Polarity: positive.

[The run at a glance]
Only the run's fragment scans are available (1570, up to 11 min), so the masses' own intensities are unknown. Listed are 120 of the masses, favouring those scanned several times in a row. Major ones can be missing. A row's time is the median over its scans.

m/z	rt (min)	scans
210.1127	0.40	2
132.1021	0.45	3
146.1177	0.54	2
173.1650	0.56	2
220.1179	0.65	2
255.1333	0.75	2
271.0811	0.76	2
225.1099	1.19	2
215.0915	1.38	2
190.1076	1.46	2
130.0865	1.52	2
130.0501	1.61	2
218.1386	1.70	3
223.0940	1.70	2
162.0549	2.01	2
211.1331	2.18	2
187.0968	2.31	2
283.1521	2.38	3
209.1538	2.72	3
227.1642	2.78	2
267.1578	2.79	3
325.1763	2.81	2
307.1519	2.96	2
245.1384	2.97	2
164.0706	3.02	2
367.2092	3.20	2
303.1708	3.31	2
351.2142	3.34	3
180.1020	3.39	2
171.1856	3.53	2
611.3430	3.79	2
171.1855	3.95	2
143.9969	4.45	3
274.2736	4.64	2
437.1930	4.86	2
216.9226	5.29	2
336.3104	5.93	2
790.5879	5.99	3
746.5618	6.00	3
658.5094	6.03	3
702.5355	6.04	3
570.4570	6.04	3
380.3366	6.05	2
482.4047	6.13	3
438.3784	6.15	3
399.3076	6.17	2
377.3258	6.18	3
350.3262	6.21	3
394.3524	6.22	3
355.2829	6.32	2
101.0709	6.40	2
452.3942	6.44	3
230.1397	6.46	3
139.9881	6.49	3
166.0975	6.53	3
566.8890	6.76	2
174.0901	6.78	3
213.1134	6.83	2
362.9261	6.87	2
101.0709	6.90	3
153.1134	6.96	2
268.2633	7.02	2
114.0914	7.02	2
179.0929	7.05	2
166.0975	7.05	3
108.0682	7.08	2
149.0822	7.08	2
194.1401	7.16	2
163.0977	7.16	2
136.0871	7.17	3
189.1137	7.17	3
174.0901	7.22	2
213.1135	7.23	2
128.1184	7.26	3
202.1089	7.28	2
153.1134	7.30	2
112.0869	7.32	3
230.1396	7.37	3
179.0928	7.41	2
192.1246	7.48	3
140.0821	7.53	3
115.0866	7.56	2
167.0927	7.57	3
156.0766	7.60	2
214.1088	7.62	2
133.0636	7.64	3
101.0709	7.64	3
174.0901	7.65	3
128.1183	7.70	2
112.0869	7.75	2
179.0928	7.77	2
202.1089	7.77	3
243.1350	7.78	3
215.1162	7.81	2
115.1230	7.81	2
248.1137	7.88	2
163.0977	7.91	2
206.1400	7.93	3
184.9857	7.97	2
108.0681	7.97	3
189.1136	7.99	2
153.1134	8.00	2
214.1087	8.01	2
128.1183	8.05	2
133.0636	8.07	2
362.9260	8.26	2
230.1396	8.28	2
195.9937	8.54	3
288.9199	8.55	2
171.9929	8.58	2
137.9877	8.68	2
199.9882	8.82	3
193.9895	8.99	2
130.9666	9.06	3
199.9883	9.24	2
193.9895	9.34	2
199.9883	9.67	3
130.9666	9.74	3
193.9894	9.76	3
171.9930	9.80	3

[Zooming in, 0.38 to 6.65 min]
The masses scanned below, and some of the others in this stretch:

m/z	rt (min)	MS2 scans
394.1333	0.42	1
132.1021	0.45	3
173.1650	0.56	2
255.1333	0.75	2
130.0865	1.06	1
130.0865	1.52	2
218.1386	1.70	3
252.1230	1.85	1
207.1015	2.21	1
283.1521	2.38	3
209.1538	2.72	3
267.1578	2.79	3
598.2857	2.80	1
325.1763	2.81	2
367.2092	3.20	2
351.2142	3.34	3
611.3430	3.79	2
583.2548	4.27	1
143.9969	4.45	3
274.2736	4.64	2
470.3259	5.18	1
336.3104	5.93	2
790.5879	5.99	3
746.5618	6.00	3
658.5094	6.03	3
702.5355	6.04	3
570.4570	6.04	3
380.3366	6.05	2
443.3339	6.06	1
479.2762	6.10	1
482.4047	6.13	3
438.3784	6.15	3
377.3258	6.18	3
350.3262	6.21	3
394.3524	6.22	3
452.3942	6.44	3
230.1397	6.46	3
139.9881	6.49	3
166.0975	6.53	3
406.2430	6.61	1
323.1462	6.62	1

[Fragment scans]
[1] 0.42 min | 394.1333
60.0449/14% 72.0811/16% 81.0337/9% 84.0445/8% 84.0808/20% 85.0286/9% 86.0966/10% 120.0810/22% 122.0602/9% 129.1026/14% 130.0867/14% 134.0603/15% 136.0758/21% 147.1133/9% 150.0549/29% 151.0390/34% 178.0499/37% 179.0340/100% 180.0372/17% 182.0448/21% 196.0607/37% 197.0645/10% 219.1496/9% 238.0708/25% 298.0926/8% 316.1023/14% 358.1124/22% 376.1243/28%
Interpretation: [M+H]+ of C15H23NO11; a weak lead is CC(=O)NC1C(O)CC(O)(C(=O)O)OC1C(OC(C)=O)C(O)COC(C)=O or something close to it.
Peak formulas, by exact mass: 60.0449 = C2H6NO+; 72.0811 = C4H10N+; 81.0337 = C5H5O+; 84.0445 = C4H6NO+; 84.0808 = C5H10N+; 85.0286 = C4H5O2+; 86.0966 = C5H12N+; 120.0810 = C8H10N+; 122.0602 = C7H8NO+; 130.0867 = C6H12NO2+; 134.0603 = C8H8NO+; 136.0758 = C8H10NO+; 150.0549 = C8H8NO2+; 151.0390 = C8H7O3+; 178.0499 = C9H8NO3+; 179.0340 = C9H7O4+; 182.0448 = C8H8NO4+; 196.0607 = C9H10NO4+; 298.0926 = C13H16NO7+; 316.1023 = C13H18NO8+; 358.1124 = C15H20NO9+; 376.1243 = C15H22NO10+
Possible structures for C15H23NO11 [M+H]+ (probability): CC(=O)NC1C(O)CC(O)(C(=O)O)OC1C(OC(C)=O)C(O)COC(C)=O, p=0.37; CC(=O)NC1C(O)CC(O)(C(=O)O)OC1C(O)C(COC(C)=O)OC(C)=O, p=0.14; CC(=O)NC(C(O)CC(=O)C(=O)O)C(O)C(OC(C)=O)C(O)COC(C)=O, p=0.06; CC(=O)NC(C(O)CC(=O)C(=O)O)C(O)C(O)C(COC(C)=O)OC(C)=O, p=0.04; none of these, p=0.39

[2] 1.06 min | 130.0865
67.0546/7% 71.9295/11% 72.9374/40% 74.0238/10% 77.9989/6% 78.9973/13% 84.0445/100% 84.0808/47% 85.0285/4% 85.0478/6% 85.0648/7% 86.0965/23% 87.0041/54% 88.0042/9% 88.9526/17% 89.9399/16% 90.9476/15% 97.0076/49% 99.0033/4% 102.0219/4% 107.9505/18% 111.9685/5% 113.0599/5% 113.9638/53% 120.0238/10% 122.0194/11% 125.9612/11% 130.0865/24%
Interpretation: Likely formula C6H11NO2 ([M+H]+, ion C6H12NO2+). Some main peaks are unassigned, so the spectrum may be mixed.

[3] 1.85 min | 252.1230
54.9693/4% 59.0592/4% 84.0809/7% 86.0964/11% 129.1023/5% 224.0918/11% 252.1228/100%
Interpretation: Ion formula probably C13H18NO4+.
Peak formulas, by exact mass: 84.0809 = C5H10N+; 86.0964 = C5H12N+; 224.0918 = C11H14NO4+; 252.1228 = C13H18NO4+ (precursor)
Possible structures for C13H17NO4 [M+H]+ (probability): CCOC(=O)c1cc(C(=O)OCC)c(C)nc1C, p=0.22; none of these, p=0.78

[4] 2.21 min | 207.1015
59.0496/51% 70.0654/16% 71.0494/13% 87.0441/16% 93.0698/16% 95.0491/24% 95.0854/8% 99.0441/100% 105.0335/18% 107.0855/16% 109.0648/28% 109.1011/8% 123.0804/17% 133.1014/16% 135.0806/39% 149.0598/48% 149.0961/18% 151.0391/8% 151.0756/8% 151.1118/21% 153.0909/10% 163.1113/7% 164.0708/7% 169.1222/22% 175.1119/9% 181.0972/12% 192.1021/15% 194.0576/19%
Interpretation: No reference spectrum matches. No formula scored well. Neutral losses: C2H2O3 to 133.1014. Low-mass fragments fit 151.1118 C10H15O+, 151.0756 C9H11O2+, 149.0961 C10H13O+, 135.0806 C9H11O+, 133.1014 C10H13+, 123.0804 C8H11O+, 109.1011 C8H13+, 109.0648 C7H9O+, 107.0855 C8H11+, 99.0441 C5H7O2+, 95.0854 C7H11+, 95.0491 C6H7O+, 93.0698 C7H9+, 87.0441 C4H7O2+, 71.0494 C4H7O+, 70.0654 C4H8N+, 59.0496 C3H7O+. Possible markers: 70.0654 (proline immonium).

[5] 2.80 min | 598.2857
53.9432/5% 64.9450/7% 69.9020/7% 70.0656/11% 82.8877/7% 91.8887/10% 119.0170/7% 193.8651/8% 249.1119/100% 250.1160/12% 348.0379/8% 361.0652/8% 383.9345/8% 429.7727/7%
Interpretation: Ion formula probably C29H44NO12+.
Peak formulas, by exact mass: 249.1119 = C14H17O4+
Possible structures for C29H40O12 [M+NH4]+ (probability): COc1cc2c(c(OC)c1O)C(c1cc(OC)c(OC)c(OC)c1)C(COC1OC(C)C(O)C(O)C1O)C(CO)C2, p=0.10; none of these, p=0.90

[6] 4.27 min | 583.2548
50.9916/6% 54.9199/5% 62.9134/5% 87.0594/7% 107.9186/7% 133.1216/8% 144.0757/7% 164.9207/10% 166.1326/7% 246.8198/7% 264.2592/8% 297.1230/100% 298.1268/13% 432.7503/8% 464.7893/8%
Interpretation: Likely formula C33H34N4O6 ([M+H]+, ion C33H35N4O6+).
Peak formulas, by exact mass: 133.1216 = C7H17O2+; 297.1230 = C17H17N2O3+

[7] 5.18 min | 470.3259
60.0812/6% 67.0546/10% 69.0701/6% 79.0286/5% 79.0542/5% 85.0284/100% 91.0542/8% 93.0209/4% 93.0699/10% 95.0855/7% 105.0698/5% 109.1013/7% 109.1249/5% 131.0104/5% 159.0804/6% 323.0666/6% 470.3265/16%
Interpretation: Likely the lipid CAR 22:6;O (C29H45NO5, [M+H-H2O]+).
Peak formulas, by exact mass: 60.0812 = C3H10N+; 67.0546 = C5H7+; 69.0701 = C5H9+; 79.0542 = C6H7+; 85.0284 = C4H5O2+; 91.0542 = C7H7+; 93.0699 = C7H9+; 95.0855 = C7H11+; 105.0698 = C8H9+; 109.1013 = C8H13+; 159.0804 = C11H11O+; 470.3265 = C29H44NO4+ (precursor)

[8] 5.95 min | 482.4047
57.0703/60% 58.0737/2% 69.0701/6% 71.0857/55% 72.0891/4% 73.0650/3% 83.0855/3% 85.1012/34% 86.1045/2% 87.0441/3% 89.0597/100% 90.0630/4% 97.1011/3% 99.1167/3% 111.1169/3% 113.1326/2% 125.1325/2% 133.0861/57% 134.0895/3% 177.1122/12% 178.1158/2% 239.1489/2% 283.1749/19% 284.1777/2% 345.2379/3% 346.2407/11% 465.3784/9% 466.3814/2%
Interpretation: Likely formula C25H52O7 ([M+NH4]+, ion C25H56NO7+). Class: Organooxygen compounds.
Peak formulas, by exact mass: 57.0703 = C4H9+; 69.0701 = C5H9+; 71.0857 = C5H11+; 85.1012 = C6H13+; 283.1749 = C12H27O7+; 465.3784 = C25H53O7+

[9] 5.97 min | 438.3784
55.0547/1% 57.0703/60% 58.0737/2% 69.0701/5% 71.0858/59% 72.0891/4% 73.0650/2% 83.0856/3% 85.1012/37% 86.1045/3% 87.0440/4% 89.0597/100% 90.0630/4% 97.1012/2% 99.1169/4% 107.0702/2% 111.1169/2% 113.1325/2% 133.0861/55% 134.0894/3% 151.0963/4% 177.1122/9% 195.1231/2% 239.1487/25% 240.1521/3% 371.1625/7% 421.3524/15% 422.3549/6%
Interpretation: Likely formula C23H48O6 ([M+NH4]+, ion C23H52NO6+). Class: Organooxygen compounds.
Peak formulas, by exact mass: 57.0703 = C4H9+; 69.0701 = C5H9+; 71.0858 = C5H11+; 85.1012 = C6H13+; 99.1169 = C7H15+; 239.1487 = C10H23O6+; 421.3524 = C23H49O6+

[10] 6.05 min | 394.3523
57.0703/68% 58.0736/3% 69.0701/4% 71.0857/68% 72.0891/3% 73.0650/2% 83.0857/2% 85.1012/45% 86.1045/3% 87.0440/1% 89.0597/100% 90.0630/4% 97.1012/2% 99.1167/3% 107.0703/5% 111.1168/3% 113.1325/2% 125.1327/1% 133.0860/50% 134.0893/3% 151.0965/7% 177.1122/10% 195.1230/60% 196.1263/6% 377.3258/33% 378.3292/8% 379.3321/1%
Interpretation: Likely formula C21H44O5 ([M+NH4]+, ion C21H48NO5+). Class: Organooxygen compounds.
Peak formulas, by exact mass: 57.0703 = C4H9+; 69.0701 = C5H9+; 71.0857 = C5H11+; 85.1012 = C6H13+; 107.0703 = C4H11O3+; 151.0965 = C6H15O4+; 195.1230 = C8H19O5+; 377.3258 = C21H45O5+

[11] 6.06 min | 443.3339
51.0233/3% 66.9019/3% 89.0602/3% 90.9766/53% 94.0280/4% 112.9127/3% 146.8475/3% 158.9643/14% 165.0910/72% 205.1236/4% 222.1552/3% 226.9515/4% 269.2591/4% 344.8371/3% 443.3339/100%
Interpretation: Likely formula C23H48O6 ([M+Na]+, ion C23H48NaO6+). This ion alone may not settle the call.
Peak formulas, by exact mass: 165.0910 = C10H13O2+; 443.3339 = C23H48NaO6+ (precursor)

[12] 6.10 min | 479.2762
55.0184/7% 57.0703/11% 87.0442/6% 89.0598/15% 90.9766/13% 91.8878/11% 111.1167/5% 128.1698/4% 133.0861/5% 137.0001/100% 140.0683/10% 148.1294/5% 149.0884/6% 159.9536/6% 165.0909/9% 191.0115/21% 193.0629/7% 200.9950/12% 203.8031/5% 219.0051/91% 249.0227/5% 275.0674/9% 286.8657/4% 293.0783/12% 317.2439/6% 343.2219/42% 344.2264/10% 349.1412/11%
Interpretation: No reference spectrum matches. No formula scored well. Low-mass fragments fit 133.0861 C6H13O3+, 111.1167 C8H15+, 89.0598 C4H9O2+, 87.0442 C4H7O2+, 57.0703 C4H9+, 55.0184 C3H3O+.

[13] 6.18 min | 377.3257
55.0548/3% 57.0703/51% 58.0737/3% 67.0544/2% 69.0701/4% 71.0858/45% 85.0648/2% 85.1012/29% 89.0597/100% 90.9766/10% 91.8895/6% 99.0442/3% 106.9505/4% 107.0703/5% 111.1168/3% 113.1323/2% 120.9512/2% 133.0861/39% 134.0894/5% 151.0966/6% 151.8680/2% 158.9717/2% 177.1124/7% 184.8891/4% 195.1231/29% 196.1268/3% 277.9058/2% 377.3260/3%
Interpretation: Elutes with scan 10, and together they fit one molecule, C21H44O5, as [M+NH4]+ there and [M+H]+ here. [M+H]+ of C21H44O5; a weak lead is 2-[2-[2-(2-tridecoxyethoxy)ethoxy]ethoxy]ethanol, CCCCCCCCCCCCCOCCOCCOCCOCCO or something close to it. Class: Organooxygen compounds.
Peak formulas, by exact mass: 57.0703 = C4H9+; 71.0858 = C5H11+; 85.1012 = C6H13+; 107.0703 = C4H11O3+; 151.0966 = C6H15O4+; 195.1231 = C8H19O5+; 377.3260 = C21H45O5+ (precursor)

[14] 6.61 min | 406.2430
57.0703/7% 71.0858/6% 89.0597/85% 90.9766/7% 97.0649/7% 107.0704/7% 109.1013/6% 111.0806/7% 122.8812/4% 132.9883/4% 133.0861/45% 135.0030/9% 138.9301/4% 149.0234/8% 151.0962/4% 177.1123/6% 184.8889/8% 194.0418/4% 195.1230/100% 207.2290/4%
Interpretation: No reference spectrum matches. Ranked ion formulas (unconfirmed): C19H36NO8+, score 0.69. If right, neutral C19H32O8, [M+NH4]+. If C19H36NO8+: assigned ions: 195.1230 C8H19O5+, 177.1123 C8H17O4+, 151.0962 C6H15O4+, 149.0234 C8H5O3+, 133.0861 C6H13O3+, 111.0806 C7H11O+, 109.1013 C8H13+, 107.0704 C4H11O3+, 97.0649 C6H9O+, 89.0597 C4H9O2+, 71.0858 C5H11+, 57.0703 C4H9+.

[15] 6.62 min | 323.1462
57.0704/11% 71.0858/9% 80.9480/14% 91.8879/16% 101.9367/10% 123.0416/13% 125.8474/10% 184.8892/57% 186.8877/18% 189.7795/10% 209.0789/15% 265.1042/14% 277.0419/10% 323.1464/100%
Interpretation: Ion formula probably C15H24NaO6+. This ion alone may not settle the call.

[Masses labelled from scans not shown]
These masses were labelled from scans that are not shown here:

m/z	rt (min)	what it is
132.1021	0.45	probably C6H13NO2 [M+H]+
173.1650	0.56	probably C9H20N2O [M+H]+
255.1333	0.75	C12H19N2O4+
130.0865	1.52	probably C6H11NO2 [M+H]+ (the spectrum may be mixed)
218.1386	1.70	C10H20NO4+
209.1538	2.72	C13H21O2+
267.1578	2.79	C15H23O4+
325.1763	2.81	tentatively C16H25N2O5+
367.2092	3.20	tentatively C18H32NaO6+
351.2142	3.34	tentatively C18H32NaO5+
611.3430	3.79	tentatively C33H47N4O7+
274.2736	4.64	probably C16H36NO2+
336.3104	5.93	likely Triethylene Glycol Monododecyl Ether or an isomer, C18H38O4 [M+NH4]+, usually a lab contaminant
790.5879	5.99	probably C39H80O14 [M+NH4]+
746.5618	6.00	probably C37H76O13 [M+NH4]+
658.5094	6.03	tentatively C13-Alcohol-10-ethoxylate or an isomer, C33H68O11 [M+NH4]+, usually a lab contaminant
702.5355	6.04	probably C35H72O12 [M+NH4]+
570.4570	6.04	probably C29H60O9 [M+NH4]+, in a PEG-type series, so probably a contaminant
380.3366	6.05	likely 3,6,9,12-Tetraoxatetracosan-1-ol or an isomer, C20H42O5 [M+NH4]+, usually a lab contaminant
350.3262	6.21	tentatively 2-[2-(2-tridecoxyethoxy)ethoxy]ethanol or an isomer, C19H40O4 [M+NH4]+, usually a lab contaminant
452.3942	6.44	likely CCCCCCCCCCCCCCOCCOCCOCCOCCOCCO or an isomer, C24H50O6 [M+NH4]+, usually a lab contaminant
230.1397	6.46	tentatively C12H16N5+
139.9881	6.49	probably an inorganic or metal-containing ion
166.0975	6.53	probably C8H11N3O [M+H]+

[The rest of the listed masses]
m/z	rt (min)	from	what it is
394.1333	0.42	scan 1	tentatively CC(=O)NC1C(O)CC(O)(C(=O)O)OC1C(OC(C)=O)C(O)COC(C)=O or an isomer, C15H23NO11 [M+H]+
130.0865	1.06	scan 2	probably C6H11NO2 [M+H]+ (the spectrum may be mixed)
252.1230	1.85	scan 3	tentatively C13H18NO4+
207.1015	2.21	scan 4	unassigned
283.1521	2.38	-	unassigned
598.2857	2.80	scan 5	tentatively C29H44NO12+
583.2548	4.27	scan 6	probably C33H34N4O6 [M+H]+
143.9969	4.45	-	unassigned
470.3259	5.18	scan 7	likely CAR 22:6;O, C29H45NO5 [M+H-H2O]+
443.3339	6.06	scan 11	probably C23H48O6 [M+Na]+
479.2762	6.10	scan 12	unassigned
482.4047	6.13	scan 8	probably C25H52O7 [M+NH4]+, in a PEG-type series, so probably a contaminant
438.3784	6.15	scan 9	probably C23H48O6 [M+NH4]+, in a PEG-type series, so probably a contaminant
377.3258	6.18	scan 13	tentatively 2-[2-[2-(2-tridecoxyethoxy)ethoxy]ethoxy]ethanol or an isomer, C21H44O5 [M+H]+, usually a lab contaminant
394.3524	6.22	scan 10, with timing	probably [M+NH4]+ of the molecule that gives 377.3258 (C21H44O5), usually a lab contaminant
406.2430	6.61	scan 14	unassigned
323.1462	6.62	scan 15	tentatively C15H24NaO6+

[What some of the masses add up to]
- At 6.18 min, 2 masses probably come from one molecule, tentatively 2-[2-[2-(2-tridecoxyethoxy)ethoxy]ethoxy]ethanol or an isomer (C21H44O5), usually a lab contaminant: 377.3258 [M+H]+ and 394.3524 [M+NH4]+.